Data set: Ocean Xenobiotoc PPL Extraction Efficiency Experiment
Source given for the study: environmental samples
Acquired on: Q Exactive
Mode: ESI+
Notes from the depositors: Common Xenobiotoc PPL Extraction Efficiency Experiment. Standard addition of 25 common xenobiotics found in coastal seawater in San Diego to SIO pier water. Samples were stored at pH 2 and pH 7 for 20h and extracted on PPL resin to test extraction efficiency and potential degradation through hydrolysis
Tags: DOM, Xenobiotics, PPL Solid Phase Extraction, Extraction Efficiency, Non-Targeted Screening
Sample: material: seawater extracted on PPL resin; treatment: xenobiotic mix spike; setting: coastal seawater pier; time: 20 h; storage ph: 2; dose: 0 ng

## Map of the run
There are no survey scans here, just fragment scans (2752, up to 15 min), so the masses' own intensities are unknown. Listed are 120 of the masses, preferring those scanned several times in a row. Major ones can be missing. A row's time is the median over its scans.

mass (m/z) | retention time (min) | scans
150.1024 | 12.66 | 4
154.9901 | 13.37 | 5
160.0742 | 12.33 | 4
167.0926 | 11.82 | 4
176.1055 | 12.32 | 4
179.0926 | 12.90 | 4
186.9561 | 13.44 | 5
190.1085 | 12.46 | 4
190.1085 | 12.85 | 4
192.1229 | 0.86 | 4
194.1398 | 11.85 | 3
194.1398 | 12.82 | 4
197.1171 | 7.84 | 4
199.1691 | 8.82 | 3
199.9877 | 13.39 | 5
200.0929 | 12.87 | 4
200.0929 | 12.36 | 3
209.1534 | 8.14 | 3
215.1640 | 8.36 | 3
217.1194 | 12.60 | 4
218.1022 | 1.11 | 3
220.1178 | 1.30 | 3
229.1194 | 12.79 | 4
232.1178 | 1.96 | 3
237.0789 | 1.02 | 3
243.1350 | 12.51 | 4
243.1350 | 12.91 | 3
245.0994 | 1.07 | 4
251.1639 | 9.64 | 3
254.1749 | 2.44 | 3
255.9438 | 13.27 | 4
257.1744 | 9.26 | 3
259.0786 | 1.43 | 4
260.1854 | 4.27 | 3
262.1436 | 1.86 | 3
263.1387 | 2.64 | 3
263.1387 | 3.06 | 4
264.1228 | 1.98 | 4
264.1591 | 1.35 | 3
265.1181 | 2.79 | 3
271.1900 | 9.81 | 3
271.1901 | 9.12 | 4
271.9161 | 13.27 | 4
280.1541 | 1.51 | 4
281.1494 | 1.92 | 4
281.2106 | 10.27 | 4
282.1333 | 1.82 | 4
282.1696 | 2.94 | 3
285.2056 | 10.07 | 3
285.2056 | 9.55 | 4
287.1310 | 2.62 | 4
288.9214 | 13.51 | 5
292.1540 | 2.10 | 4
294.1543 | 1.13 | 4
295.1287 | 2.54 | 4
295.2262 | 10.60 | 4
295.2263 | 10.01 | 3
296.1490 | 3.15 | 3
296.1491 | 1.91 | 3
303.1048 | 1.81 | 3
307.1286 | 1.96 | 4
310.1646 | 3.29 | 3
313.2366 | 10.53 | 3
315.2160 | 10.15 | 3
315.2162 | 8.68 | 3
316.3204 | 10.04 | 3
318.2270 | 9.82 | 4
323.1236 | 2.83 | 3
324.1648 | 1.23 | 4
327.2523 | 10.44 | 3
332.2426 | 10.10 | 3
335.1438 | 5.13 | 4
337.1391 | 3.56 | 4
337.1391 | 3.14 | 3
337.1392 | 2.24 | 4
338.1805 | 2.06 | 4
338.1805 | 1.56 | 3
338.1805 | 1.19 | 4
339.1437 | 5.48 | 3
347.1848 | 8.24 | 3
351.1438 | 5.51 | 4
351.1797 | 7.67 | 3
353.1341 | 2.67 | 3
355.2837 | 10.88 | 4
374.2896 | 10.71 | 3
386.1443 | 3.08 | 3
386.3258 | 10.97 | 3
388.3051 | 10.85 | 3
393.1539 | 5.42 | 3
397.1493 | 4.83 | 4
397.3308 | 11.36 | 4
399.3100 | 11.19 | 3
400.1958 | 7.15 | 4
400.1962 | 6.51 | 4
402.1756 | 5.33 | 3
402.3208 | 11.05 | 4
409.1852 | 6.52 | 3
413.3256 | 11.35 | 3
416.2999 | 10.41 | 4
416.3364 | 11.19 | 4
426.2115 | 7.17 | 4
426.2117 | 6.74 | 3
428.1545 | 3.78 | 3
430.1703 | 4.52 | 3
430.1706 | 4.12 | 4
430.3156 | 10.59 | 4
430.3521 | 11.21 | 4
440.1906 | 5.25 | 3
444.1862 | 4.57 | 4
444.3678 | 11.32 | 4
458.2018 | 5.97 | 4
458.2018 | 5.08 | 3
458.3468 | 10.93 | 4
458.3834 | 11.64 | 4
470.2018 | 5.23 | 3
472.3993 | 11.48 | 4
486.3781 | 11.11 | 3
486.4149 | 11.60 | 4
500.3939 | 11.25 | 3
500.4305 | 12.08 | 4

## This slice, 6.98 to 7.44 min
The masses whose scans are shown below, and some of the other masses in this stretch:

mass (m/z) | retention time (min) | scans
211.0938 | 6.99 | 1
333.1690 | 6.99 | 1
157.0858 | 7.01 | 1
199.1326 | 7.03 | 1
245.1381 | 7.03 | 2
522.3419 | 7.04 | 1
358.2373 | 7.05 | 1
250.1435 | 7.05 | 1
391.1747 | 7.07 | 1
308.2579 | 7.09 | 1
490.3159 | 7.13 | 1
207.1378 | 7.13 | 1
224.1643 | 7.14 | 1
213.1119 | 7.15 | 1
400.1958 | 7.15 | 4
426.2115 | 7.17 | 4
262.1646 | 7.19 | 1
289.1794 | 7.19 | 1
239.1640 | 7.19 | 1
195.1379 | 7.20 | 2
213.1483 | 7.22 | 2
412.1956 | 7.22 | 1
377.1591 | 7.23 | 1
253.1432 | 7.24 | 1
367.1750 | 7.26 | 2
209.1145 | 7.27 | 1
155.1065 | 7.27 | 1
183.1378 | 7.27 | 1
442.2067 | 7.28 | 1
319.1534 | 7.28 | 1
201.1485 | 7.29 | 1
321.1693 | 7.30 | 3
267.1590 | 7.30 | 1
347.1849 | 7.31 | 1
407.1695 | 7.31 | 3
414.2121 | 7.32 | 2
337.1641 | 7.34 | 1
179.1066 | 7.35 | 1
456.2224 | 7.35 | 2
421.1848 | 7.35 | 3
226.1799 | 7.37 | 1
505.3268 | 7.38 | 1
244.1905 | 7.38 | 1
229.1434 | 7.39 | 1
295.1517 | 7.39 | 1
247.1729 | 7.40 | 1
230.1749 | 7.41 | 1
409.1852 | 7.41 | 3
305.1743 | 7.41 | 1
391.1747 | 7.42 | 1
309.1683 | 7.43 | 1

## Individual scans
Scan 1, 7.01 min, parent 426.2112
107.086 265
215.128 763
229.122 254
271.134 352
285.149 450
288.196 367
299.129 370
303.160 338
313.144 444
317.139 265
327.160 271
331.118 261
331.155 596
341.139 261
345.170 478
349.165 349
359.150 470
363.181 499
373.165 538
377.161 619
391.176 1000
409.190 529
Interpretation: Ion formula C21H32NO8+; adduct and structure open.
Assigned peaks: m/z 107.086 C8H11+; m/z 215.128 C11H19O4+; m/z 229.122 C15H17O2+ (C6H15NO6 lost); m/z 285.149 C18H21O3+; m/z 288.196 C18H26NO2+ (C3H6O6 lost); m/z 299.129 C18H19O4+; m/z 303.160 C18H23O4+ (C3H9NO4 lost); m/z 313.144 C19H21O4+; m/z 317.139 C18H21O5+; m/z 327.160 C20H23O4+; m/z 331.118 C18H19O6+; m/z 331.155 C19H23O5+; m/z 341.139 C20H21O5+; m/z 345.170 C20H25O5+; m/z 349.165 C19H25O6+ (C2H7NO2 lost); m/z 359.150 C20H23O6+; m/z 363.181 C20H27O6+ (CH5NO2 lost); m/z 373.165 C21H25O6+ (2 H2O + NH3 lost); m/z 377.161 C20H25O7+; m/z 391.176 C21H27O7+ (H2O + NH3 lost)

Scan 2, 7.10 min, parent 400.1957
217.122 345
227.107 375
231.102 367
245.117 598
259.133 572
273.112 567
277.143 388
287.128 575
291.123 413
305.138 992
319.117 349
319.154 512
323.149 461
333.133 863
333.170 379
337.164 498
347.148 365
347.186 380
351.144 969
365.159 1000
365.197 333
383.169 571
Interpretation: Likely formula C19H26O8 ([M+NH4]+, ion C19H30NO8+).
Assigned peaks: m/z 217.122 C14H17O2+ (C5H13NO6 lost); m/z 259.133 C16H19O3+; m/z 273.112 C16H17O4+; m/z 277.143 C16H21O4+ (C3H9NO4 lost); m/z 287.128 C17H19O4+; m/z 291.123 C16H19O5+; m/z 305.138 C17H21O5+; m/z 319.154 C18H23O5+; m/z 323.149 C17H23O6+ (C2H7NO2 lost); m/z 351.144 C18H23O7+

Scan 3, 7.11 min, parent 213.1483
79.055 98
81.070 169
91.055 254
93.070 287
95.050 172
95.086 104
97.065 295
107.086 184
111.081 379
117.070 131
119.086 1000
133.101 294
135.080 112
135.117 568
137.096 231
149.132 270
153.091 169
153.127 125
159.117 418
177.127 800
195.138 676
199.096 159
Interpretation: Likely formula C12H20O3 ([M+H]+, ion C12H21O3+).
Assigned peaks: m/z 79.055 C6H7+ (C6H14O3 lost); m/z 81.070 C6H9+ (C6H12O3 lost); m/z 91.055 C7H7+; m/z 93.070 C7H9+ (C5H12O3 lost); m/z 95.050 C6H7O+ (C6H14O2 lost); m/z 95.086 C7H11+ (C5H10O3 lost); m/z 97.065 C6H9O+ (C6H12O2 lost); m/z 107.086 C8H11+ (C4H10O3 lost); m/z 111.081 C7H11O+ (C5H10O2 lost); m/z 117.070 C9H9+; m/z 119.086 C9H11+; m/z 135.080 C9H11O+; m/z 135.117 C10H15+ (C2H6O3 lost); m/z 137.096 C9H13O+ (C3H8O2 lost); m/z 149.132 C11H17+ (CH2O2 + H2O lost); m/z 153.091 C9H13O2+ (C3H8O lost); m/z 153.127 C10H17O+ (C2H4O2 lost); m/z 159.117 C12H15+ (3 H2O lost); m/z 177.127 C12H17O+ (2 H2O lost); m/z 195.138 C12H19O2+ (H2O lost)

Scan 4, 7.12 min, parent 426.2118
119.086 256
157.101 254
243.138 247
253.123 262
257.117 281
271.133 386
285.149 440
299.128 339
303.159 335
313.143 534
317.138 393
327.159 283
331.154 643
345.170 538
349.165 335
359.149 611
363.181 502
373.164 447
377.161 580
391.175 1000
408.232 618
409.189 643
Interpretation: Ion formula C21H32NO8+; adduct and structure open.
Assigned peaks: m/z 119.086 C9H11+; m/z 157.101 C12H13+; m/z 243.138 C16H19O2+ (C5H13NO6 lost); m/z 285.149 C18H21O3+; m/z 299.128 C18H19O4+; m/z 303.159 C18H23O4+ (C3H9NO4 lost); m/z 313.143 C19H21O4+; m/z 317.138 C18H21O5+; m/z 327.159 C20H23O4+; m/z 331.154 C19H23O5+; m/z 345.170 C20H25O5+; m/z 349.165 C19H25O6+ (C2H7NO2 lost); m/z 359.149 C20H23O6+; m/z 363.181 C20H27O6+ (CH5NO2 lost); m/z 377.161 C20H25O7+

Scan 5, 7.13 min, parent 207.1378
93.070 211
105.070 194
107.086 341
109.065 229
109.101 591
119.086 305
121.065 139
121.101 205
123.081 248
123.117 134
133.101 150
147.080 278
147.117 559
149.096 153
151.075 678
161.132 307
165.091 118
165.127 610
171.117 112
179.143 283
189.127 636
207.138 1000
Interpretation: Ion formula C13H19O2+; adduct and structure open.
Assigned peaks: m/z 93.070 C7H9+ (C6H10O2 lost); m/z 105.070 C8H9+ (C5H10O2 lost); m/z 107.086 C8H11+ (C5H8O2 lost); m/z 109.065 C7H9O+ (C6H10O lost); m/z 109.101 C8H13+ (C5H6O2 lost); m/z 119.086 C9H11+ (C4H8O2 lost); m/z 121.065 C8H9O+ (C5H10O lost); m/z 121.101 C9H13+ (C4H6O2 lost); m/z 123.081 C8H11O+ (C5H8O lost); m/z 123.117 C9H15+ (C4H4O2 lost); m/z 147.080 C10H11O+ (C3H8O lost); m/z 147.117 C11H15+ (C2H4O2 lost); m/z 149.096 C10H13O+ (C3H6O lost); m/z 151.075 C9H11O2+ (C4H8 lost); m/z 161.132 C12H17+ (CH2O2 lost); m/z 165.091 C10H13O2+ (C3H6 lost); m/z 165.127 C11H17O+ (C2H2O lost); m/z 171.117 C13H15+ (2 H2O lost); m/z 179.143 C12H19O+ (CO lost); m/z 189.127 C13H17O+ (H2O lost); m/z 207.138 C13H19O2+ precursor

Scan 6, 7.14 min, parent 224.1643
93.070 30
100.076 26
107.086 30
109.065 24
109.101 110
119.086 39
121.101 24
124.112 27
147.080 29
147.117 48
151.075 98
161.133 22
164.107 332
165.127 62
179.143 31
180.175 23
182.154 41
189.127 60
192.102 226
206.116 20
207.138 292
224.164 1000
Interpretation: Ion formula C13H22NO2+; adduct and structure open.
Assigned peaks: m/z 93.070 C7H9+ (C6H13NO2 lost); m/z 100.076 C5H10NO+ (C8H12O lost); m/z 107.086 C8H11+ (C5H11NO2 lost); m/z 109.065 C7H9O+ (C6H13NO lost); m/z 109.101 C8H13+ (C5H9NO2 lost); m/z 119.086 C9H11+ (C4H11NO2 lost); m/z 121.101 C9H13+ (C4H9NO2 lost); m/z 124.112 C8H14N+ (C5H8O2 lost); m/z 147.080 C10H11O+; m/z 147.117 C11H15+ (C2H7NO2 lost); m/z 151.075 C9H11O2+ (C4H11N lost); m/z 161.133 C12H17+ (CH5NO2 lost); m/z 164.107 C10H14NO+ (C3H8O lost); m/z 165.127 C11H17O+ (C2H5NO lost); m/z 179.143 C12H19O+ (CH3NO lost); m/z 180.175 C12H22N+ (CO2 lost); m/z 182.154 C11H20NO+ (C2H2O lost); m/z 189.127 C13H17O+ (H2O + NH3 lost); m/z 207.138 C13H19O2+ (NH3 lost); m/z 224.164 C13H22NO2+ precursor

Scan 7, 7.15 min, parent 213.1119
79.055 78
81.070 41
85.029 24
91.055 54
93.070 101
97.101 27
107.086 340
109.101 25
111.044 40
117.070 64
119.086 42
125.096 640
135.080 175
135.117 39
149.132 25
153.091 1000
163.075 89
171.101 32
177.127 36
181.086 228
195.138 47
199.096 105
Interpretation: Ion formula C11H17O4+; adduct and structure open. Possibly formed in the source.
Assigned peaks: m/z 79.055 C6H7+ (C5H10O4 lost); m/z 81.070 C6H9+ (C5H8O4 lost); m/z 91.055 C7H7+ (C4H10O4 lost); m/z 93.070 C7H9+ (C4H8O4 lost); m/z 107.086 C8H11+ (C3H6O4 lost); m/z 111.044 C6H7O2+ (C5H10O2 lost); m/z 117.070 C9H9+; m/z 119.086 C9H11+ (C2H6O4 lost); m/z 125.096 C8H13O+ (C3H4O3 lost); m/z 135.080 C9H11O+ (C2H6O3 lost); m/z 153.091 C9H13O2+ (C2H4O2 lost); m/z 163.075 C10H11O2+; m/z 181.086 C10H13O3+ (CH4O lost); m/z 199.096 C10H15O4+ (CH2 lost)

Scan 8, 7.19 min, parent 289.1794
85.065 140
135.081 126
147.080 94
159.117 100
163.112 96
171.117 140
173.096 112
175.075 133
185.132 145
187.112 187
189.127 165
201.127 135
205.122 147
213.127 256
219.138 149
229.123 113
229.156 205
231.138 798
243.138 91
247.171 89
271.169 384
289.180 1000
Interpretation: Ion formula C18H25O3+; adduct and structure open.
Assigned peaks: m/z 85.065 C5H9O+; m/z 135.081 C9H11O+ (C9H14O2 lost); m/z 147.080 C10H11O+ (C8H14O2 lost); m/z 159.117 C12H15+ (C6H10O3 lost); m/z 163.112 C11H15O+ (C7H10O2 lost); m/z 171.117 C13H15+ (C5H10O3 lost); m/z 173.096 C12H13O+ (C6H12O2 lost); m/z 175.075 C11H11O2+ (C7H14O lost); m/z 185.132 C14H17+ (C4H8O3 lost); m/z 187.112 C13H15O+ (C5H10O2 lost); m/z 189.127 C13H17O+ (C5H8O2 lost); m/z 201.127 C14H17O+ (C4H8O2 lost); m/z 205.122 C13H17O2+ (C5H8O lost); m/z 213.127 C15H17O+ (C3H8O2 lost); m/z 219.138 C14H19O2+ (C4H6O lost); m/z 229.123 C15H17O2+ (C3H8O lost); m/z 231.138 C15H19O2+ (C3H6O lost); m/z 243.138 C16H19O2+ (C2H6O lost); m/z 247.171 C16H23O2+ (C2H2O lost); m/z 271.169 C18H23O2+ (H2O lost); m/z 289.180 C18H25O3+ precursor

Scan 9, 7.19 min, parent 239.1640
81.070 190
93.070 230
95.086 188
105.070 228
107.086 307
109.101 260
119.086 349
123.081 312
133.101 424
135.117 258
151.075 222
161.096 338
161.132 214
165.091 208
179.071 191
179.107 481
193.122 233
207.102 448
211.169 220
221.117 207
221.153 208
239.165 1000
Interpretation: Ion formula C14H23O3+; adduct and structure open.
Assigned peaks: m/z 81.070 C6H9+ (C8H14O3 lost); m/z 93.070 C7H9+ (C7H14O3 lost); m/z 95.086 C7H11+ (C7H12O3 lost); m/z 105.070 C8H9+ (C6H14O3 lost); m/z 107.086 C8H11+ (C6H12O3 lost); m/z 109.101 C8H13+ (C6H10O3 lost); m/z 119.086 C9H11+ (C5H12O3 lost); m/z 123.081 C8H11O+ (C6H12O2 lost); m/z 135.117 C10H15+ (C4H8O3 lost); m/z 151.075 C9H11O2+ (C5H12O lost); m/z 161.096 C11H13O+; m/z 161.132 C12H17+ (C2H6O3 lost); m/z 165.091 C10H13O2+ (C4H10O lost); m/z 179.107 C11H15O2+ (C3H8O lost); m/z 193.122 C12H17O2+ (C2H6O lost); m/z 211.169 C13H23O2+ (CO lost); m/z 239.165 C14H23O3+ precursor

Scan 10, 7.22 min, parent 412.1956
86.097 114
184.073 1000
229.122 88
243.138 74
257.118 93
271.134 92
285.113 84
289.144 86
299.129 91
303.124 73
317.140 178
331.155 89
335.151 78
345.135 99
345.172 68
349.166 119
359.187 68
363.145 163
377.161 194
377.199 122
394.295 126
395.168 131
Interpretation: Ranked ion formulas (unconfirmed): C20H30NO8+, score 0.75. Under C20H30NO8+: assigned ions: 377.161 C20H25O7+, 363.145 C19H23O7+, 349.166 C19H25O6+, 345.135 C19H21O6+, 331.155 C19H23O5+, 317.140 C18H21O5+, 303.124 C17H19O5+, 299.129 C18H19O4+, 289.144 C17H21O4+, 285.113 C17H17O4+, 271.134 C17H19O3+, 229.122 C15H17O2+. Neutral losses: H2O + NH3 to 377.161.

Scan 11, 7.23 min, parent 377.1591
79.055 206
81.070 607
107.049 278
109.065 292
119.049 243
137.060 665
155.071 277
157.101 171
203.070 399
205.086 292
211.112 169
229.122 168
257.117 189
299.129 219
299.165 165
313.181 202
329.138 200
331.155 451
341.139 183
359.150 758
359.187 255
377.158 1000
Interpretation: Ion formula C20H25O7+; adduct and structure open. Possibly formed in the source.
Assigned peaks: m/z 79.055 C6H7+; m/z 81.070 C6H9+; m/z 107.049 C7H7O+; m/z 109.065 C7H9O+; m/z 119.049 C8H7O+; m/z 137.060 C8H9O2+; m/z 155.071 C8H11O3+; m/z 157.101 C12H13+; m/z 203.070 C12H11O3+ (C8H14O4 lost); m/z 205.086 C12H13O3+ (C8H12O4 lost); m/z 211.112 C15H15O+ (C5H10O6 lost); m/z 229.122 C15H17O2+ (C5H8O5 lost); m/z 257.117 C16H17O3+ (C4H8O4 lost); m/z 299.129 C18H19O4+ (C2H6O3 lost); m/z 299.165 C19H23O3+ (CH2O4 lost); m/z 331.155 C19H23O5+ (CH2O2 lost); m/z 341.139 C20H21O5+ (2 H2O lost); m/z 359.150 C20H23O6+ (H2O lost); m/z 377.158 C20H25O7+ precursor

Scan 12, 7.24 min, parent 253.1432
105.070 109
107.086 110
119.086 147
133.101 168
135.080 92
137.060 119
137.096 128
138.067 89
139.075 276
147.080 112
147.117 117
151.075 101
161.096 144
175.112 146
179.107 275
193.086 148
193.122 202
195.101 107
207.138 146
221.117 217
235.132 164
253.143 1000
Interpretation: Likely formula C14H20O4 ([M+H]+, ion C14H21O4+).
Assigned peaks: m/z 105.070 C8H9+ (C6H12O4 lost); m/z 107.086 C8H11+ (C6H10O4 lost); m/z 119.086 C9H11+ (C5H10O4 lost); m/z 135.080 C9H11O+ (C5H10O3 lost); m/z 137.060 C8H9O2+ (C6H12O2 lost); m/z 137.096 C9H13O+ (C5H8O3 lost); m/z 138.067 C8H10O2+•; m/z 139.075 C8H11O2+ (C6H10O2 lost); m/z 147.080 C10H11O+ (C4H10O3 lost); m/z 147.117 C11H15+ (C3H6O4 lost); m/z 151.075 C9H11O2+ (C5H10O2 lost); m/z 161.096 C11H13O+ (C3H8O3 lost); m/z 175.112 C12H15O+ (C2H6O3 lost); m/z 179.107 C11H15O2+ (C3H6O2 lost); m/z 193.086 C11H13O3+ (C3H8O lost); m/z 193.122 C12H17O2+ (C2H4O2 lost); m/z 195.101 C11H15O3+ (C3H6O lost); m/z 207.138 C13H19O2+ (CH2O2 lost); m/z 221.117 C13H17O3+ (CH4O lost); m/z 235.132 C14H19O3+ (H2O lost); m/z 253.143 C14H21O4+ precursor

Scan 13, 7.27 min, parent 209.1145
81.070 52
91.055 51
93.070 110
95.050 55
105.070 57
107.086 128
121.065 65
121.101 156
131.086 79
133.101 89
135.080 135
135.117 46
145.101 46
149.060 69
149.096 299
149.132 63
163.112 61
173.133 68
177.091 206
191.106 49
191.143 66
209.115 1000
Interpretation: Best ion formula, uncertain: C10H18NaO3+. This scan alone may not settle the call.
Assigned peaks: m/z 81.070 C6H9+ (C4H9NaO3 lost); m/z 91.055 C7H7+; m/z 93.070 C7H9+; m/z 95.050 C6H7O+; m/z 105.070 C8H9+; m/z 107.086 C8H11+; m/z 121.065 C8H9O+; m/z 121.101 C9H13+; m/z 131.086 C10H11+; m/z 135.080 C9H11O+; m/z 135.117 C10H15+; m/z 149.096 C10H13O+; m/z 209.115 C10H18NaO3+ precursor

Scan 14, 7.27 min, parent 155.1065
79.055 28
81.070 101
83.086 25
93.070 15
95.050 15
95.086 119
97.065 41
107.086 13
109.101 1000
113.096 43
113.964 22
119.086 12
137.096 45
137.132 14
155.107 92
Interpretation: Likely formula C9H14O2 ([M+H]+, ion C9H15O2+).
Assigned peaks: m/z 81.070 C6H9+ (C3H6O2 lost); m/z 95.086 C7H11+ (C2H4O2 lost); m/z 97.065 C6H9O+ (C3H6O lost); m/z 109.101 C8H13+ (CH2O2 lost); m/z 113.096 C7H13O+ (C2H2O lost); m/z 137.096 C9H13O+ (H2O lost); m/z 155.107 C9H15O2+ precursor
Candidates for C9H14O2 [M+H]+, with the chance of each: 2-nonen-4-olide, CCCCCC1C=CC(=O)O1 (0.43); 2-butan-2-yl-2,3-dihydropyran-6-one, CCC(C)C1CC=CC(=O)O1 (0.05); 2-butyl-3-methyl-2H-furan-5-one, CCCCC1OC(=O)C=C1C (0.03); other (0.49)

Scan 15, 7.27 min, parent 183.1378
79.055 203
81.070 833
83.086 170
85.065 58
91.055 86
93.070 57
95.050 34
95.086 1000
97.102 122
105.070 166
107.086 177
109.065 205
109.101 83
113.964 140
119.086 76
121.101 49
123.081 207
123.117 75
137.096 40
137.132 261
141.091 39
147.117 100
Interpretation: Ion formula C11H19O2+; adduct and structure open.
Assigned peaks: m/z 79.055 C6H7+ (C5H12O2 lost); m/z 81.070 C6H9+ (C5H10O2 lost); m/z 83.086 C6H11+ (C5H8O2 lost); m/z 85.065 C5H9O+ (C6H10O lost); m/z 91.055 C7H7+; m/z 93.070 C7H9+ (C4H10O2 lost); m/z 95.086 C7H11+ (C4H8O2 lost); m/z 97.102 C7H13+ (C4H6O2 lost); m/z 105.070 C8H9+; m/z 107.086 C8H11+ (C3H8O2 lost); m/z 109.065 C7H9O+ (C4H10O lost); m/z 109.101 C8H13+ (C3H6O2 lost); m/z 119.086 C9H11+; m/z 121.101 C9H13+ (C2H6O2 lost); m/z 123.081 C8H11O+ (C3H8O lost); m/z 123.117 C9H15+ (C2H4O2 lost); m/z 137.132 C10H17+ (CH2O2 lost); m/z 147.117 C11H15+ (2 H2O lost)

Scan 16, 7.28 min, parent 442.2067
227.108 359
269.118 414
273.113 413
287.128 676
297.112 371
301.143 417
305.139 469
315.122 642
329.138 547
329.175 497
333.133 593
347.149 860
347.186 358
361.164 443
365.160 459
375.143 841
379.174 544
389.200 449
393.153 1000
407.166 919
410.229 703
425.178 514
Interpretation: Likely formula C21H28O9 ([M+NH4]+, ion C21H32NO9+).
Assigned peaks: m/z 227.108 C15H15O2+; m/z 297.112 C18H17O4+; m/z 301.143 C18H21O4+; m/z 305.139 C17H21O5+ (C4H11NO4 lost); m/z 329.175 C20H25O4+; m/z 333.133 C18H21O6+; m/z 347.149 C19H23O6+; m/z 347.186 C20H27O5+ (CH5NO4 lost); m/z 365.160 C19H25O7+ (C2H7NO2 lost)

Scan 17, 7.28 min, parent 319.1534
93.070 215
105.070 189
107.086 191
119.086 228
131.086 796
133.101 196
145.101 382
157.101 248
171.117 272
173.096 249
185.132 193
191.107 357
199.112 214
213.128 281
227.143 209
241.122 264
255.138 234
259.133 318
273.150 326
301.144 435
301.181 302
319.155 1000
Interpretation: Ion formula C18H23O5+; adduct and structure open.
Assigned peaks: m/z 93.070 C7H9+; m/z 105.070 C8H9+; m/z 107.086 C8H11+; m/z 119.086 C9H11+; m/z 131.086 C10H11+ (C8H12O5 lost); m/z 145.101 C11H13+ (C7H10O5 lost); m/z 157.101 C12H13+ (C6H10O5 lost); m/z 171.117 C13H15+ (C5H8O5 lost); m/z 173.096 C12H13O+ (C6H10O4 lost); m/z 185.132 C14H17+ (C4H6O5 lost); m/z 191.107 C12H15O2+ (C6H8O3 lost); m/z 199.112 C14H15O+ (C4H8O4 lost); m/z 213.128 C15H17O+ (C3H6O4 lost); m/z 227.143 C16H19O+ (C2H4O4 lost); m/z 241.122 C16H17O2+ (C2H6O3 lost); m/z 255.138 C17H19O2+ (CH2O2 + H2O lost); m/z 259.133 C16H19O3+ (C2H4O2 lost); m/z 273.150 C17H21O3+ (CH2O2 lost); m/z 301.144 C18H21O4+ (H2O lost); m/z 319.155 C18H23O5+ precursor

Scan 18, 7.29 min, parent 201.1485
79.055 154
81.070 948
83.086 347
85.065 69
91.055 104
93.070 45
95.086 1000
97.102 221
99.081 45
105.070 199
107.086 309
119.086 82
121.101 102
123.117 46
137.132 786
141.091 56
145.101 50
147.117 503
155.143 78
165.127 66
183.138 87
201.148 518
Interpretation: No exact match. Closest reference: Brassylic acid, O=C(O)CCCCCCCCCCCC(=O)O ([M+H-H2O]+ 227.1642), shifted by -26.0157 (-C2H2). (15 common, 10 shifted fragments) That gives C11H21O3+. The scaffold is a hypothesis.
Assigned peaks: m/z 79.055 C6H7+; m/z 81.070 C6H9+ (C5H12O3 lost); m/z 83.086 C6H11+ (C5H10O3 lost); m/z 85.065 C5H9O+ (C6H12O2 lost); m/z 91.055 C7H7+; m/z 93.070 C7H9+; m/z 95.086 C7H11+ (C4H10O3 lost); m/z 97.102 C7H13+ (C4H8O3 lost); m/z 99.081 C6H11O+ (C5H10O2 lost); m/z 105.070 C8H9+; m/z 107.086 C8H11+; m/z 119.086 C9H11+; m/z 121.101 C9H13+; m/z 123.117 C9H15+ (C2H6O3 lost); m/z 137.132 C10H17+ (CH2O2 + H2O lost); m/z 147.117 C11H15+ (3 H2O lost); m/z 155.143 C10H19O+ (CH2O2 lost); m/z 165.127 C11H17O+ (2 H2O lost); m/z 183.138 C11H19O2+ (H2O lost); m/z 201.148 C11H21O3+ precursor

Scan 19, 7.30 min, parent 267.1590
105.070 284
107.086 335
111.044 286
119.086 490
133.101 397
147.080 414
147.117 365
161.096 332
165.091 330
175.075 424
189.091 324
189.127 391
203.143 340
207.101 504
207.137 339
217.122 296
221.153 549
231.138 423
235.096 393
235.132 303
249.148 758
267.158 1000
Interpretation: Neutral losses: 2 H2O to 231.138, CH2O2 + H2O to 203.143. Small ions: 161.096 C11H13O+, 147.117 C11H15+, 119.086 C9H11+, 111.044 C6H7O2+, 107.086 C8H11+, 105.070 C8H9+.

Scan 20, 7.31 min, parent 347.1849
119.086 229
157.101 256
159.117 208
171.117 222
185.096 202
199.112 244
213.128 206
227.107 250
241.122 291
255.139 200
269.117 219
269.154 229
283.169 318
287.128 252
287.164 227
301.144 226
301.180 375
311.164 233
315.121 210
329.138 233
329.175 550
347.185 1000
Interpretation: Ion formula C20H27O5+; adduct and structure open.
Assigned peaks: m/z 119.086 C9H11+; m/z 157.101 C12H13+ (C8H14O5 lost); m/z 159.117 C12H15+ (C8H12O5 lost); m/z 171.117 C13H15+ (C7H12O5 lost); m/z 185.096 C13H13O+ (C7H14O4 lost); m/z 199.112 C14H15O+ (C6H12O4 lost); m/z 213.128 C15H17O+ (C5H10O4 lost); m/z 227.107 C15H15O2+ (C5H12O3 lost); m/z 241.122 C16H17O2+ (C4H10O3 lost); m/z 255.139 C17H19O2+ (C3H8O3 lost); m/z 269.117 C17H17O3+; m/z 269.154 C18H21O2+ (C2H6O3 lost); m/z 283.169 C19H23O2+ (CH2O2 + H2O lost); m/z 287.128 C17H19O4+ (C3H8O lost); m/z 287.164 C18H23O3+ (C2H4O2 lost); m/z 301.144 C18H21O4+ (C2H6O lost); m/z 301.180 C19H25O3+ (CH2O2 lost); m/z 311.164 C20H23O3+ (2 H2O lost); m/z 329.175 C20H25O4+ (H2O lost); m/z 347.185 C20H27O5+ precursor

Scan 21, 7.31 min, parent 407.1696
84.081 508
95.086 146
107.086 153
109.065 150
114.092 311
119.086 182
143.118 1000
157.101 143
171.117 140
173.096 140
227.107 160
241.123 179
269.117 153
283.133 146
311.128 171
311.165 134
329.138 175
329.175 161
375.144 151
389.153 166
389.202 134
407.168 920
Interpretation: Neutral losses: CH4O to 375.144, C6H12O6 to 227.107. Small ions: 173.096 C12H13O+, 157.101 C12H13+, 143.118 C7H15N2O+, 119.086 C9H11+, 114.092 C6H12NO+, 109.065 C7H9O+, 107.086 C8H11+, 95.086 C7H11+, 84.081 C5H10N+. Possible markers: 84.081 (lysine or pipecolate immonium).

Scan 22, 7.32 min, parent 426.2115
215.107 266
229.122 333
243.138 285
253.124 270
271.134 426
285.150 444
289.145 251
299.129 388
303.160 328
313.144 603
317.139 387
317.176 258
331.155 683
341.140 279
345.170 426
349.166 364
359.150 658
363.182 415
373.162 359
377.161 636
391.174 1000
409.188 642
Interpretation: Likely formula C21H28O8 ([M+NH4]+, ion C21H32NO8+).
Assigned peaks: m/z 215.107 C14H15O2+; m/z 229.122 C15H17O2+ (C6H15NO6 lost); m/z 243.138 C16H19O2+ (C5H13NO6 lost); m/z 285.150 C18H21O3+; m/z 289.145 C17H21O4+ (C4H11NO4 lost); m/z 299.129 C18H19O4+; m/z 303.160 C18H23O4+ (C3H9NO4 lost); m/z 313.144 C19H21O4+; m/z 317.139 C18H21O5+; m/z 317.176 C19H25O4+ (C2H7NO4 lost); m/z 331.155 C19H23O5+; m/z 341.140 C20H21O5+; m/z 345.170 C20H25O5+; m/z 349.166 C19H25O6+ (C2H7NO2 lost); m/z 359.150 C20H23O6+; m/z 363.182 C20H27O6+ (CH5NO2 lost); m/z 377.161 C20H25O7+

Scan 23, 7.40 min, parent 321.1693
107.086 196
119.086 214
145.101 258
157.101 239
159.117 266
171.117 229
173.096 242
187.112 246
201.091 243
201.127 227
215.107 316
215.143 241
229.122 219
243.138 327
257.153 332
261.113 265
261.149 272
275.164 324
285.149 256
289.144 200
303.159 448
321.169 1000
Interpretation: Likely formula C18H24O5 ([M+H]+, ion C18H25O5+).
Assigned peaks: m/z 107.086 C8H11+; m/z 119.086 C9H11+; m/z 145.101 C11H13+ (C7H12O5 lost); m/z 157.101 C12H13+ (C6H12O5 lost); m/z 159.117 C12H15+ (C6H10O5 lost); m/z 171.117 C13H15+ (C5H10O5 lost); m/z 173.096 C12H13O+ (C6H12O4 lost); m/z 187.112 C13H15O+ (C5H10O4 lost); m/z 201.091 C13H13O2+ (C5H12O3 lost); m/z 201.127 C14H17O+ (C4H8O4 lost); m/z 215.107 C14H15O2+ (C4H10O3 lost); m/z 215.143 C15H19O+ (C3H6O4 lost); m/z 229.122 C15H17O2+ (C3H8O3 lost); m/z 243.138 C16H19O2+ (C2H6O3 lost); m/z 261.113 C15H17O4+ (C3H8O lost); m/z 261.149 C16H21O3+ (C2H4O2 lost); m/z 275.164 C17H23O3+ (CH2O2 lost); m/z 285.149 C18H21O3+ (2 H2O lost); m/z 289.144 C17H21O4+ (CH4O lost); m/z 303.159 C18H23O4+ (H2O lost); m/z 321.169 C18H25O5+ precursor

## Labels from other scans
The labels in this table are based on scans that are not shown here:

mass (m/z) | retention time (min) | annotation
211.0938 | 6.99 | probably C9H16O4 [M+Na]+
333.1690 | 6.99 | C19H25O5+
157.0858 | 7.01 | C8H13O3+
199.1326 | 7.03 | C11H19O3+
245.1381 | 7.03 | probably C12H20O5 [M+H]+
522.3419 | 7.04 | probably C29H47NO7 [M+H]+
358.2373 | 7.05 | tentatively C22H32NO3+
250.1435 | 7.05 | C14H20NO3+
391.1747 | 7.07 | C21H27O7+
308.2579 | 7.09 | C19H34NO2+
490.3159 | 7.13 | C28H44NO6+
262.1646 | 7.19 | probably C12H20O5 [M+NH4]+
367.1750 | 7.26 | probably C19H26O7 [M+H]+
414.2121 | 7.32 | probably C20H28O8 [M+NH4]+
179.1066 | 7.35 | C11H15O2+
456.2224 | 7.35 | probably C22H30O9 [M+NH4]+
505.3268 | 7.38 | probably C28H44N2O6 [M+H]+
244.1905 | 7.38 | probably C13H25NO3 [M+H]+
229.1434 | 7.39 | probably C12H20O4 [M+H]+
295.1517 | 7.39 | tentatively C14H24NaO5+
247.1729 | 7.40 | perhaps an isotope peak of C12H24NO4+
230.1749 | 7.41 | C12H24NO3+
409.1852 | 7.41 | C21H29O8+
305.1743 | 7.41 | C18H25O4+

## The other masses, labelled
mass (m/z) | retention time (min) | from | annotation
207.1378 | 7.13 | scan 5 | C13H19O2+
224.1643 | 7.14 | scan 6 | C13H22NO2+
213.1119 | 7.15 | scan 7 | C11H17O4+
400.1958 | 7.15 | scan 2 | probably C19H26O8 [M+NH4]+
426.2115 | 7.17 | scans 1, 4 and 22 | probably C21H28O8 [M+NH4]+
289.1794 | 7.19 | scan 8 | C18H25O3+
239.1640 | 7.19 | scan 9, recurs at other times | C14H23O3+ (perhaps background, or a peak's tail)
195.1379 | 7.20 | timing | probably [M+H-H2O]+ of the molecule that gives 213.1483 (C12H20O3)
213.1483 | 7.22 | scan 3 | probably C12H20O3 [M+H]+
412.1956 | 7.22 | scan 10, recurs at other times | unassigned (perhaps background, or a peak's tail)
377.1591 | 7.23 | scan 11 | C20H25O7+
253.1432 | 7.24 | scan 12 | probably C14H20O4 [M+H]+
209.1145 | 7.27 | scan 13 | tentatively C10H18NaO3+
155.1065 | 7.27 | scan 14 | probably C9H14O2 [M+H]+
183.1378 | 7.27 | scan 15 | C11H19O2+
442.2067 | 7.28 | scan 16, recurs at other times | probably C21H28O9 [M+NH4]+ (perhaps background, or a peak's tail)
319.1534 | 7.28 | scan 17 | C18H23O5+
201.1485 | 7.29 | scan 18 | C11H21O3+
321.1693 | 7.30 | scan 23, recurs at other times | probably C18H24O5 [M+H]+ (perhaps background, or a peak's tail)
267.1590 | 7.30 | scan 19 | unassigned
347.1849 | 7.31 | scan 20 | C20H27O5+
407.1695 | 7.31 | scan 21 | unassigned
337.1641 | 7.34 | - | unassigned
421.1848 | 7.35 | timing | probably [M+H-H2O]+ of the molecule that gives 456.2224 (C22H30O9)
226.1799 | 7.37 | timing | probably [M+H-H2O]+ of the molecule that gives 244.1905 (C13H25NO3)
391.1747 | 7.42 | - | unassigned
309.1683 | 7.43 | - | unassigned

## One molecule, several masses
- At 7.22 min, 2 masses probably come from one molecule, C12H20O3: 213.1483 [M+H]+ and 195.1379 [M+H-H2O]+.
- At 7.35 min, 2 masses probably come from one molecule, C22H30O9: 456.2224 [M+NH4]+ and 421.1848 [M+H-H2O]+.
- At 7.38 min, 2 masses probably come from one molecule, C13H25NO3: 244.1905 [M+H]+ and 226.1799 [M+H-H2O]+.